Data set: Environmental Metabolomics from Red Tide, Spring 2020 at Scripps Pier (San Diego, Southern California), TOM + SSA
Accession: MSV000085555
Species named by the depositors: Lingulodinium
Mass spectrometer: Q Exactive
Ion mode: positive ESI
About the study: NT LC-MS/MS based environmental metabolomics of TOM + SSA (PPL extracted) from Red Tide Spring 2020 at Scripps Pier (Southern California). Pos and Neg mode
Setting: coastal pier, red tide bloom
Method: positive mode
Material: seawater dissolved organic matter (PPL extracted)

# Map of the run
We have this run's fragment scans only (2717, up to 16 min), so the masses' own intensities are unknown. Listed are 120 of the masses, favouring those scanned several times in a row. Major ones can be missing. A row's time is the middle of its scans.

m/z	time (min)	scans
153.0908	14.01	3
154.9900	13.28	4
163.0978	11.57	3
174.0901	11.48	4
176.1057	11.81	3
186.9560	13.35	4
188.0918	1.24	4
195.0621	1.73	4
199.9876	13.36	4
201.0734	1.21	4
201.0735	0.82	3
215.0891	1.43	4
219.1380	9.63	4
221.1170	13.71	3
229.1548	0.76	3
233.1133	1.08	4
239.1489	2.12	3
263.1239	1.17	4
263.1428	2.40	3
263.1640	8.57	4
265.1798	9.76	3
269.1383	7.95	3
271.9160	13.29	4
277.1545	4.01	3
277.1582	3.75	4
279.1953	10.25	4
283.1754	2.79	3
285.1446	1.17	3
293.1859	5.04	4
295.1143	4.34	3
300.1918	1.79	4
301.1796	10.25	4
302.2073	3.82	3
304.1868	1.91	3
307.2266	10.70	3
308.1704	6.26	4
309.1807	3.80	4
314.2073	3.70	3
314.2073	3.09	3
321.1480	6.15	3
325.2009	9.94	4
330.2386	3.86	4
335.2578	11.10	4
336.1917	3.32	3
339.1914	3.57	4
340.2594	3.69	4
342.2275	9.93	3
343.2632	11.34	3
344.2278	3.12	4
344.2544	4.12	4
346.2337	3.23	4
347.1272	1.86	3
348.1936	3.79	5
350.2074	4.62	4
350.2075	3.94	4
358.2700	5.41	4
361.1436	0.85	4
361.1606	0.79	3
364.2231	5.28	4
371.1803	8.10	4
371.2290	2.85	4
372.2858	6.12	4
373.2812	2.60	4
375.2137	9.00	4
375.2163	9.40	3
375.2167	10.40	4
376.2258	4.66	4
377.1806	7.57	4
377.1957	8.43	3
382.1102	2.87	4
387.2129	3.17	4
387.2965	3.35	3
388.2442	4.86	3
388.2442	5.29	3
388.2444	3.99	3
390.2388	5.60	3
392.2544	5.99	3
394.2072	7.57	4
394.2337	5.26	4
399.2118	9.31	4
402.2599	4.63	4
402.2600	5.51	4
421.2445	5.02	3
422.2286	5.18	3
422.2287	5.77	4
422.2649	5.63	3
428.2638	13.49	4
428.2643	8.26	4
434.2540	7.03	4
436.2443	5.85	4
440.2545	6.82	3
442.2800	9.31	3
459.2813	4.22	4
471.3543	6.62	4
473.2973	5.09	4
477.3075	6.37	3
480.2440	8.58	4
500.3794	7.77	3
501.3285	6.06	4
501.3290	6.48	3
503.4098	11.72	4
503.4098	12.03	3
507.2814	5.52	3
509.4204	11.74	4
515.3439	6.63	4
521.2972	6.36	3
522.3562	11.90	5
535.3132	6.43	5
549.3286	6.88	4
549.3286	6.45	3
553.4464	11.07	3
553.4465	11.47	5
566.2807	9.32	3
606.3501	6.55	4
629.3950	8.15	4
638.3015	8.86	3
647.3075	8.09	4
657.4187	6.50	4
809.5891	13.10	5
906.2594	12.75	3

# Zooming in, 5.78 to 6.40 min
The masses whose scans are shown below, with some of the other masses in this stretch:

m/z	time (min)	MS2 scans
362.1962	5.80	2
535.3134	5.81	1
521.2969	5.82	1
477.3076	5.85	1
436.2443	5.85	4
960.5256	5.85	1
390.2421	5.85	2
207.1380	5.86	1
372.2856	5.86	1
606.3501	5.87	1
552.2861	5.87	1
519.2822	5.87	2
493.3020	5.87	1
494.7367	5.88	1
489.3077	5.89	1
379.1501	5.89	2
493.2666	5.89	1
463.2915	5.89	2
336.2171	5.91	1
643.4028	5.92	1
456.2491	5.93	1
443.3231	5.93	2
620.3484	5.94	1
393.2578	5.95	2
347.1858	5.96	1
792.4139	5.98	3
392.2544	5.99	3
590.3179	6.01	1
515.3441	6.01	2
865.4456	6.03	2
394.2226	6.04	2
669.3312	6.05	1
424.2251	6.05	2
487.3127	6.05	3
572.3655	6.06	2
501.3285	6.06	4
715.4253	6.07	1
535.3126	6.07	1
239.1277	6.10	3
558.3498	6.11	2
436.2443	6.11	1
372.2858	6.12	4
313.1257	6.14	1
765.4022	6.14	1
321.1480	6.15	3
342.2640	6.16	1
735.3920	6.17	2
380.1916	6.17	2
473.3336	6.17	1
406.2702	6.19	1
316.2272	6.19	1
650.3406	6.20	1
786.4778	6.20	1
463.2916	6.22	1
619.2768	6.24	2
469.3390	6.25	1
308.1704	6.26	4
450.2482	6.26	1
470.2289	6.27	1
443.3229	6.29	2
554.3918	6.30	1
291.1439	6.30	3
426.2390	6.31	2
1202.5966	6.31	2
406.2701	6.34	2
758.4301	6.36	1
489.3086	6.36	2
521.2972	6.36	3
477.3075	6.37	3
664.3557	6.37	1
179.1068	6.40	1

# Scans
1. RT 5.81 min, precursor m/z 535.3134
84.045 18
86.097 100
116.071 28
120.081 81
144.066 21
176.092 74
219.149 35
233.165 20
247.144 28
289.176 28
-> By mass alone: 144.066 C6H10NO3+, 116.071 C5H10NO2+, 86.097 C5H12N+, 84.045 C4H6NO+.

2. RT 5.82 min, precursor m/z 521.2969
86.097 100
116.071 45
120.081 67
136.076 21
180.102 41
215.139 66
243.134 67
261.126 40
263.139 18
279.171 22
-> C26H41N4O7+; most likely C26H40N4O7 as [M+H]+. No structure assigned. This scan alone may not settle the call. Estimated probability 0.85.
Annotated peaks:
- 86.097 C5H12N+
- 116.071 C5H10NO2+
- 136.076 C8H10NO+
- 180.102 C10H14NO2+
- 215.139 C10H19N2O3+
- 243.134 C11H19N2O4+
- 261.126 C17H15N3+•
- 263.139 C14H19N2O3+
- 279.171 C15H23N2O3+

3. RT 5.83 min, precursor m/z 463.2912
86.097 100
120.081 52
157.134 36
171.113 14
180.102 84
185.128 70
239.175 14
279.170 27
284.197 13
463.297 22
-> C24H39N4O5+; most likely C24H38N4O5 as [M+H]+. No structure assigned. Estimated probability 0.85. Class: Polypeptides.
Annotated peaks:
- 86.097 C5H12N+
- 157.134 C8H17N2O+
- 171.113 C8H15N2O2+
- 180.102 C10H14NO2+
- 185.128 C9H17N2O2+
- 239.175 C13H23N2O2+
- 279.170 C15H23N2O3+
- 284.197 C14H26N3O3+
- 463.297 C24H39N4O5+ precursor

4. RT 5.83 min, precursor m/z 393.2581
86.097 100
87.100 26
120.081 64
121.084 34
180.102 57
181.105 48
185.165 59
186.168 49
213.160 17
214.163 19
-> C21H34N3O4+; most likely C21H33N3O4 as [M+H]+. No structure assigned. Estimated probability 0.87. Class: Polypeptides. What was isolated is the M+1 isotope of that ion.

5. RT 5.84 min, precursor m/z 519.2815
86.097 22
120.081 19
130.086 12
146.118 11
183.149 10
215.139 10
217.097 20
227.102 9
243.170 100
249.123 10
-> By mass alone: 146.118 C7H16NO2+, 130.086 C6H12NO2+, 86.097 C5H12N+. Ranked ion formulas (unconfirmed): C26H39N4O7+ 0.28.

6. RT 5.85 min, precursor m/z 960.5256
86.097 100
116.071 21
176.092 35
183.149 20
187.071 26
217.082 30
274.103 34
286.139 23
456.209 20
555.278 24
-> By mass alone: 116.071 C5H10NO2+, 86.097 C5H12N+.

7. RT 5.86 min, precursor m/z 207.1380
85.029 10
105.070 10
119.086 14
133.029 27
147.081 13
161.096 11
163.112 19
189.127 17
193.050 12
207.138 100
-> Ion formula C13H19O2+; adduct and structure open. Estimated probability 1.00.
Annotated peaks:
- 85.029 C4H5O2+
- 105.070 C8H9+
- 119.086 C9H11+
- 147.081 C10H11O+
- 161.096 C11H13O+
- 163.112 C11H15O+
- 189.127 C13H17O+
- 207.138 C13H19O2+ precursor

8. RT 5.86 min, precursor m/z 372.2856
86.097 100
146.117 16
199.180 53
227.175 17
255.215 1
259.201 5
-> C19H38N3O4+; most likely C19H37N3O4 as [M+H]+. No structure assigned. Estimated probability 0.99.
Annotated peaks:
- 86.097 C5H12N+
- 146.117 C7H16NO2+
- 199.180 C11H23N2O+
- 227.175 C12H23N2O2+
- 259.201 C13H27N2O3+

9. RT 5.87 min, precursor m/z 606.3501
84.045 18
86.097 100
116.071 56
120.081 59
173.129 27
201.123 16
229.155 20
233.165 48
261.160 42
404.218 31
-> C30H48N5O8+; most likely C30H47N5O8 as [M+H]+. No structure assigned. Estimated probability 0.92.
Annotated peaks:
- 84.045 C4H6NO+
- 86.097 C5H12N+
- 116.071 C5H10NO2+
- 173.129 C8H17N2O2+
- 201.123 C9H17N2O3+
- 229.155 C11H21N2O3+
- 233.165 C14H21N2O+
- 261.160 C15H21N2O2+
- 404.218 C21H30N3O5+

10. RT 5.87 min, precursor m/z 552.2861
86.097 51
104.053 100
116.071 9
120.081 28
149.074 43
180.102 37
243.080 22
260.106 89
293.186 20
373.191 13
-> By mass alone: 116.071 C5H10NO2+, 86.097 C5H12N+.

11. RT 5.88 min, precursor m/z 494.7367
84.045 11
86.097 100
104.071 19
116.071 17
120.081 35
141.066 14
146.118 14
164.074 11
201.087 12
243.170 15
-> By mass alone: 146.118 C7H16NO2+, 141.066 C6H9N2O2+, 116.071 C5H10NO2+, 104.071 C4H10NO2+, 86.097 C5H12N+, 84.045 C4H6NO+.

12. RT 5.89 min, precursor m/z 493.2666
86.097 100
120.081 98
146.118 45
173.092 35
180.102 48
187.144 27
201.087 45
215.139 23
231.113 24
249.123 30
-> C24H37N4O7+; most likely C24H36N4O7 as [M+H]+. No structure assigned. Estimated probability 0.81. Class: Polypeptides.
Annotated peaks:
- 86.097 C5H12N+
- 146.118 C7H16NO2+
- 173.092 C7H13N2O3+
- 180.102 C10H14NO2+
- 187.144 C9H19N2O2+
- 201.087 C8H13N2O4+
- 215.139 C10H19N2O3+
- 231.113 C13H15N2O2+
- 249.123 C13H17N2O3+

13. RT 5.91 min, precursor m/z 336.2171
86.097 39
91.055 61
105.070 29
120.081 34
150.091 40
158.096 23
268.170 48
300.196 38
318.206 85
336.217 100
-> C19H30NO4+; most likely C19H29NO4 as [M+H]+. No structure assigned. Estimated probability 0.89.
Annotated peaks:
- 86.097 C5H12N+
- 91.055 C7H7+
- 105.070 C8H9+
- 150.091 C9H12NO+
- 158.096 C11H12N+
- 268.170 C18H22NO+
- 300.196 C19H26NO2+
- 318.206 C19H28NO3+
- 336.217 C19H30NO4+ precursor

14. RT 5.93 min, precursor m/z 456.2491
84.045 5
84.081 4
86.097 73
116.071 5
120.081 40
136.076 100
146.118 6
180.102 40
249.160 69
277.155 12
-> C25H34N3O5+; most likely C25H33N3O5 as [M+H]+. No structure assigned. Estimated probability 0.99. Class: Polypeptides.
Structure candidates for C25H33N3O5 [M+H]+, most likely first:
- COC(=O)C(Cc1ccccc1)NC(=O)C(Cc1ccc(O)cc1)NC(=O)C(N)CC(C)C (in silico): 0.12
- something else: 0.88
Annotated peaks:
- 84.045 C4H6NO+
- 86.097 C5H12N+
- 116.071 C5H10NO2+
- 136.076 C8H10NO+
- 146.118 C7H16NO2+
- 180.102 C10H14NO2+
- 249.160 C14H21N2O2+
- 277.155 C15H21N2O3+

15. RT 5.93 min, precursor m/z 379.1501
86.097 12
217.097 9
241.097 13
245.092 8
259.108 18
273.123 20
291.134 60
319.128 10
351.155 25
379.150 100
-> Best ion formula, uncertain: C18H23N2O7+. Estimated probability 0.59.
Annotated peaks:
- 86.097 C5H12N+
- 217.097 C12H13N2O2+
- 241.097 C14H13N2O2+
- 245.092 C13H13N2O3+
- 259.108 C14H15N2O3+
- 273.123 C15H17N2O3+
- 291.134 C15H19N2O4+
- 319.128 C16H19N2O5+
- 351.155 C17H23N2O6+
- 379.150 C18H23N2O7+ precursor

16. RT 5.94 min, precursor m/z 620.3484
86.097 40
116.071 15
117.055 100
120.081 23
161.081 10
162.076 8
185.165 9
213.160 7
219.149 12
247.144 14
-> By mass alone: 162.076 C6H12NO4+, 161.081 C7H13O4+, 117.055 C5H9O3+, 116.071 C5H10NO2+, 86.097 C5H12N+. Ranked ion formulas (unconfirmed): C39H46N3O4+ 0.24.

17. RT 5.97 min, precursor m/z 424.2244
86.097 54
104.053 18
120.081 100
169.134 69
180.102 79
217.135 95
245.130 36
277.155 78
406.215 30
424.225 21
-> C21H34N3O4S+; most likely C21H33N3O4S as [M+H]+. No structure assigned. Estimated probability 0.98.
Annotated peaks:
- 86.097 C5H12N+
- 104.053 C4H10NS+
- 169.134 C9H17N2O+
- 180.102 C10H14NO2+
- 245.130 C14H17N2O2+
- 277.155 C15H21N2O3+
- 424.225 C21H34N3O4S+ precursor

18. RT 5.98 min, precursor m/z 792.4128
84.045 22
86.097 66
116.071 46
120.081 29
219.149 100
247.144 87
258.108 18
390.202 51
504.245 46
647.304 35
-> C37H58N7O12+; most likely C37H57N7O12 as [M+H]+. No structure assigned. Estimated probability 0.93.
Annotated peaks:
- 84.045 C4H6NO+
- 86.097 C5H12N+
- 116.071 C5H10NO2+
- 219.149 C13H19N2O+
- 247.144 C14H19N2O2+
- 258.108 C10H16N3O5+
- 390.202 C20H28N3O5+
- 647.304 C30H43N6O10+

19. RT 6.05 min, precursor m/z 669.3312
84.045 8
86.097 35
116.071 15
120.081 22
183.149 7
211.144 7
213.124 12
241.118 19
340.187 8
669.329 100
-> By mass alone: 116.071 C5H10NO2+, 86.097 C5H12N+.

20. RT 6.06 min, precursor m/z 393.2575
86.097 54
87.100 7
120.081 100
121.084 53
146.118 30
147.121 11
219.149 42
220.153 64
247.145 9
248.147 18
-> C21H34N3O4+; most likely C21H33N3O4 as [M+H]+. No structure assigned. Estimated probability 0.86. Class: Polypeptides. What was isolated is the M+1 isotope of that ion.

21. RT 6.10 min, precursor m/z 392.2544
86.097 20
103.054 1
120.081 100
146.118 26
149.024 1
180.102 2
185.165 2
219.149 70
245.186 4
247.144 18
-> C21H34N3O4+; most likely C21H33N3O4 as [M+H]+. No structure assigned. Estimated probability 0.99. Class: Polypeptides.
Annotated peaks:
- 86.097 C5H12N+
- 146.118 C7H16NO2+
- 219.149 C13H19N2O+
- 247.144 C14H19N2O2+

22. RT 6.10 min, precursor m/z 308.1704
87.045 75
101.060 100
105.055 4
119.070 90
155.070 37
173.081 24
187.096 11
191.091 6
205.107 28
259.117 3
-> Tentatively COC(=O)CC(C)OC(=O)CC(C)OC(=O)CC(C)O (C13H22O7, [M+NH4]+). Estimated probability 0.51. Class: Carboxylic acids and derivatives.
Structure candidates for C13H22O7 [M+NH4]+, most likely first:
- COC(=O)CC(C)OC(=O)CC(C)OC(=O)CC(C)O: 0.51
- something else: 0.49
Annotated peaks:
- 87.045 C4H7O2+
- 101.060 C5H9O2+
- 105.055 C4H9O3+
- 119.070 C5H11O3+
- 155.070 C8H11O3+
- 173.081 C8H13O4+
- 187.096 C9H15O4+
- 191.091 C8H15O5+
- 205.107 C9H17O5+

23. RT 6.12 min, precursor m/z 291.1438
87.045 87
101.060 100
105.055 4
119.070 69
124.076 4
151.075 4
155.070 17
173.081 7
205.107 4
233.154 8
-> Comes out with scan 22, and the two masses fit one molecule, C13H22O7, as [M+NH4]+ there and [M+H]+ here. That would make the ion C13H23O7+.
Structure candidates for C13H22O7 [M+H]+, most likely first:
- COC(=O)CC(C)OC(=O)CC(C)OC(=O)CC(C)O: 0.34
- something else: 0.66
Annotated peaks:
- 87.045 C4H7O2+
- 101.060 C5H9O2+
- 119.070 C5H11O3+
- 155.070 C8H11O3+
- 173.081 C8H13O4+
- 205.107 C9H17O5+

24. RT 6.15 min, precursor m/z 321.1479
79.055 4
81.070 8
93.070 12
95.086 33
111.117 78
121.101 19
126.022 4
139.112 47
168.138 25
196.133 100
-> Best ion formula, uncertain: C13H25N2O5S+. Estimated probability 0.70. Class: Carboxylic acids and derivatives.
Structure candidates for C13H24N2O5S [M+H]+, most likely first:
- CCCCCCC=CC(=O)NCC(=O)NCCS(=O)(=O)O (in silico): 0.14
- something else: 0.86
Annotated peaks:
- 81.070 C6H9+
- 93.070 C7H9+
- 95.086 C7H11+
- 111.117 C8H15+
- 121.101 C9H13+
- 126.022 C2H8NO3S+
- 139.112 C9H15O+
- 168.138 C10H18NO+
- 196.133 C11H18NO2+

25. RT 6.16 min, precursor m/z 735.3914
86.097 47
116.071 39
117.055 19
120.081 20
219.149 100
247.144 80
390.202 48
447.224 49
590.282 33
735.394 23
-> C35H55N6O11+; most likely C35H54N6O11 as [M+H]+. No structure assigned. Estimated probability 0.94. Class: Polypeptides.
Annotated peaks:
- 86.097 C5H12N+
- 116.071 C5H10NO2+
- 117.055 C5H9O3+
- 219.149 C13H19N2O+
- 247.144 C14H19N2O2+
- 390.202 C20H28N3O5+
- 590.282 C28H40N5O9+
- 735.394 C35H55N6O11+ precursor

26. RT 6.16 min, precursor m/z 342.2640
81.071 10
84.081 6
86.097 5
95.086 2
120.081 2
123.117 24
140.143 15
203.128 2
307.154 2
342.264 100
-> Ion formula C19H36NO4+; adduct and structure open. Estimated probability 1.00. Class: Fatty Acyls.
Annotated peaks:
- 81.071 C6H9+
- 84.081 C5H10N+
- 86.097 C5H12N+
- 95.086 C7H11+
- 123.117 C9H15+
- 140.143 C9H18N+
- 203.128 C10H19O4+
- 342.264 C19H36NO4+ precursor

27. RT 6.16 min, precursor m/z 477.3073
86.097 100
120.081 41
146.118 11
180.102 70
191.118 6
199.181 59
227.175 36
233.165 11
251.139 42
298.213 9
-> C25H41N4O5+; most likely C25H40N4O5 as [M+H]+. No structure assigned. Estimated probability 0.99. Class: Polypeptides.
Annotated peaks:
- 86.097 C5H12N+
- 146.118 C7H16NO2+
- 180.102 C10H14NO2+
- 191.118 C11H15N2O+
- 199.181 C11H23N2O+
- 227.175 C12H23N2O2+
- 233.165 C14H21N2O+
- 251.139 C13H19N2O3+
- 298.213 C15H28N3O3+

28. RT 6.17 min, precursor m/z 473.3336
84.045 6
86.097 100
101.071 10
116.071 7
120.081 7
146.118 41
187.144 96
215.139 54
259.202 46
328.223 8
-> C23H45N4O6+; most likely C23H44N4O6 as [M+H]+. No structure assigned. Estimated probability 0.99. Class: Polypeptides.
Structure candidates for C23H44N4O6 [M+H]+, most likely first:
- COC(=O)C(CC(C)C)NC(=O)C(CC(C)C)NC(=O)C(CC(C)C)NC(=O)C(N)C(C)O (in silico): 0.10
- something else: 0.90
Annotated peaks:
- 84.045 C4H6NO+
- 86.097 C5H12N+
- 101.071 C4H9N2O+
- 116.071 C5H10NO2+
- 146.118 C7H16NO2+
- 187.144 C9H19N2O2+
- 215.139 C10H19N2O3+
- 259.202 C13H27N2O3+
- 328.223 C16H30N3O4+

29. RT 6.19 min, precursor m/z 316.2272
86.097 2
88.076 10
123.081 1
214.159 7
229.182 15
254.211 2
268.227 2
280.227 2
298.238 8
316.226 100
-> Best ion formula, uncertain: C20H30NO2+. Estimated probability 0.86.
Annotated peaks:
- 86.097 C5H12N+
- 88.076 C4H10NO+
- 123.081 C8H11O+
- 214.159 C15H20N+
- 229.182 C16H23N+•
- 316.226 C20H30NO2+ precursor

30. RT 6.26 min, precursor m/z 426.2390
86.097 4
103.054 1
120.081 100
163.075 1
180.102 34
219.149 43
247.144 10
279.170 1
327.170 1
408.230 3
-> C24H32N3O4+; most likely C24H31N3O4 as [M+H]+. No structure assigned. Estimated probability 0.99. Class: Polypeptides.
Structure candidates for C24H31N3O4 [M+H]+, most likely first:
- COC(=O)C(Cc1ccccc1)NC(=O)C(NC(=O)C(N)Cc1ccccc1)C(C)C (in silico): 0.15
- something else: 0.85
Annotated peaks:
- 86.097 C5H12N+
- 180.102 C10H14NO2+
- 219.149 C13H19N2O+
- 247.144 C14H19N2O2+

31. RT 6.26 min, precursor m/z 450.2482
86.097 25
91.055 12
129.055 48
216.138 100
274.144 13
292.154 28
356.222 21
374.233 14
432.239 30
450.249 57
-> C24H36NO7+; most likely C24H35NO7 as [M+H]+. No structure assigned. Estimated probability 0.84.
Annotated peaks:
- 86.097 C5H12N+
- 91.055 C7H7+
- 129.055 C6H9O3+
- 216.138 C14H18NO+
- 274.144 C16H20NO3+
- 292.154 C16H22NO4+
- 356.222 C22H30NO3+
- 374.233 C22H32NO4+
- 432.239 C24H34NO6+
- 450.249 C24H36NO7+ precursor

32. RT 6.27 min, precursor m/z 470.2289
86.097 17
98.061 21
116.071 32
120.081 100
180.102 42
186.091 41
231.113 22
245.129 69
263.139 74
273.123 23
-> C25H32N3O6+; most likely C25H31N3O6 as [M+H]+. No structure assigned. Estimated probability 0.99. Class: Polypeptides.
Structure candidates for C25H31N3O6 [M+H]+, most likely first:
- COC(=O)CCC(N)C(=O)NC(Cc1ccccc1)C(=O)NC(Cc1ccccc1)C(=O)OC (in silico): 0.12
- something else: 0.88
Annotated peaks:
- 86.097 C5H12N+
- 98.061 C5H8NO+
- 116.071 C5H10NO2+
- 180.102 C10H14NO2+
- 186.091 C12H12NO+
- 231.113 C13H15N2O2+
- 245.129 C14H17N2O2+
- 263.139 C14H19N2O3+
- 273.123 C15H17N2O3+

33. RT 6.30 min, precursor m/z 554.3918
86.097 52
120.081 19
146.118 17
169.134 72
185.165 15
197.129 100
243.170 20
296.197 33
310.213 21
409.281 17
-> C28H52N5O6+; most likely C28H51N5O6 as [M+H]+. No structure assigned. Estimated probability 0.98.
Annotated peaks:
- 86.097 C5H12N+
- 146.118 C7H16NO2+
- 169.134 C9H17N2O+
- 185.165 C10H21N2O+
- 197.129 C10H17N2O2+
- 243.170 C12H23N2O3+
- 296.197 C15H26N3O3+
- 310.213 C16H28N3O3+
- 409.281 C21H37N4O4+

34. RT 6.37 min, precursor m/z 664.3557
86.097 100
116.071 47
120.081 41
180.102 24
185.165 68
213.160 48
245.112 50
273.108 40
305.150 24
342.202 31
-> C32H50N5O10+; most likely C32H49N5O10 as [M+H]+. No structure assigned. Estimated probability 0.97.
Annotated peaks:
- 86.097 C5H12N+
- 116.071 C5H10NO2+
- 180.102 C10H14NO2+
- 185.165 C10H21N2O+
- 213.160 C11H21N2O2+
- 245.112 C8H15N5O4+•
- 273.108 C11H17N2O6+
- 305.150 C16H21N2O4+
- 342.202 C16H28N3O5+

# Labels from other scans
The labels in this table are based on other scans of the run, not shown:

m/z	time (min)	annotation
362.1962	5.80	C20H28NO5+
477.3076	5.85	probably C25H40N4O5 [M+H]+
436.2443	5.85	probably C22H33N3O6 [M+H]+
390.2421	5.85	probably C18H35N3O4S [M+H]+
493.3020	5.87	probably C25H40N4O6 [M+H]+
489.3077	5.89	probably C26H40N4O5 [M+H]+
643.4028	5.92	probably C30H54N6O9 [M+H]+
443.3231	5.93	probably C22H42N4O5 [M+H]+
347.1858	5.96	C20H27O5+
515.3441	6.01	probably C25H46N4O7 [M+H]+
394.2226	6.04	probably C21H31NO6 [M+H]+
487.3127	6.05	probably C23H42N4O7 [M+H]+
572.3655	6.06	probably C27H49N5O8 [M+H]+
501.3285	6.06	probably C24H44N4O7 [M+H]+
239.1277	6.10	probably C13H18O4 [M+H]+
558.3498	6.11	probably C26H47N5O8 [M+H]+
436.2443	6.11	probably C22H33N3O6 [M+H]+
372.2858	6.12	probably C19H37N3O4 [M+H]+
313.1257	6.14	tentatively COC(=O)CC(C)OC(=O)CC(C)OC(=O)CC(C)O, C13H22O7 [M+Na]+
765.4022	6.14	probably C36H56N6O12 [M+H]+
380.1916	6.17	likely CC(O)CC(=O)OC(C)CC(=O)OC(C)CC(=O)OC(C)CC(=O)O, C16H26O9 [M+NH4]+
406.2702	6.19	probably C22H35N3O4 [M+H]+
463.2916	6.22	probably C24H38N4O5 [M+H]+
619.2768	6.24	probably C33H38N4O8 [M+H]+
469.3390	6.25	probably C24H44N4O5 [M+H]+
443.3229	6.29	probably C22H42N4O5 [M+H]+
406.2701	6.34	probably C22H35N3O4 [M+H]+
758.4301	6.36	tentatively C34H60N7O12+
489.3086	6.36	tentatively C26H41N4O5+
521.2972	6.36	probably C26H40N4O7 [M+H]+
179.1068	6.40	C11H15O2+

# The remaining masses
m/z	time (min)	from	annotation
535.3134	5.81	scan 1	unassigned
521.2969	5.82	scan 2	probably C26H40N4O7 [M+H]+
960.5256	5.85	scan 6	unassigned
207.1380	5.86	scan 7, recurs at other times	C13H19O2+ (perhaps background, or a peak's tail)
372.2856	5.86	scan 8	probably C19H37N3O4 [M+H]+
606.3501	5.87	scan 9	probably C30H47N5O8 [M+H]+
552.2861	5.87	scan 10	unassigned
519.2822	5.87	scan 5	unassigned
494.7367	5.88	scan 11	unassigned
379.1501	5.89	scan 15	tentatively C18H23N2O7+
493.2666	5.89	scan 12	probably C24H36N4O7 [M+H]+
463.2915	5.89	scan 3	probably C24H38N4O5 [M+H]+
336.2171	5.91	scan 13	probably C19H29NO4 [M+H]+
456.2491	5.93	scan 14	probably C25H33N3O5 [M+H]+
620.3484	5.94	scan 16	unassigned
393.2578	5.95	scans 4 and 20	perhaps an isotope peak of C21H34N3O4+
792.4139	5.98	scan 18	probably C37H57N7O12 [M+H]+
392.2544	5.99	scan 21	probably C21H33N3O4 [M+H]+
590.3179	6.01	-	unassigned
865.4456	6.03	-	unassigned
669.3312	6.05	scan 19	unassigned
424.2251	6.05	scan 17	probably C21H33N3O4S [M+H]+
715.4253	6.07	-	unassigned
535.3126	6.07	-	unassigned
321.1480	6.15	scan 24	tentatively C13H25N2O5S+
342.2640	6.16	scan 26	C19H36NO4+
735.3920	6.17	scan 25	probably C35H54N6O11 [M+H]+
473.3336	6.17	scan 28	probably C23H44N4O6 [M+H]+
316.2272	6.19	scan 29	tentatively C20H30NO2+
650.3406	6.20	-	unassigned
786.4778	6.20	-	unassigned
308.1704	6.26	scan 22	tentatively COC(=O)CC(C)OC(=O)CC(C)OC(=O)CC(C)O, C13H22O7 [M+NH4]+
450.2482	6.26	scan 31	probably C24H35NO7 [M+H]+
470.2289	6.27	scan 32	probably C25H31N3O6 [M+H]+
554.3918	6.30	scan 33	probably C28H51N5O6 [M+H]+
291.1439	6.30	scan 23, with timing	probably [M+H]+ of the molecule that gives 308.1704 (tentatively COC(=O)CC(C)OC(=O)CC(C)OC(=O)CC(C)O)
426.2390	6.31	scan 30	probably C24H31N3O4 [M+H]+
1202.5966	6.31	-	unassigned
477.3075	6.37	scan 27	probably C25H40N4O5 [M+H]+
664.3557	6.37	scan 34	probably C32H49N5O10 [M+H]+

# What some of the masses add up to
- At 6.26 min, 2 masses probably come from one molecule, tentatively COC(=O)CC(C)OC(=O)CC(C)OC(=O)CC(C)O (C13H22O7): 308.1704 [M+NH4]+ and 291.1439 [M+H]+.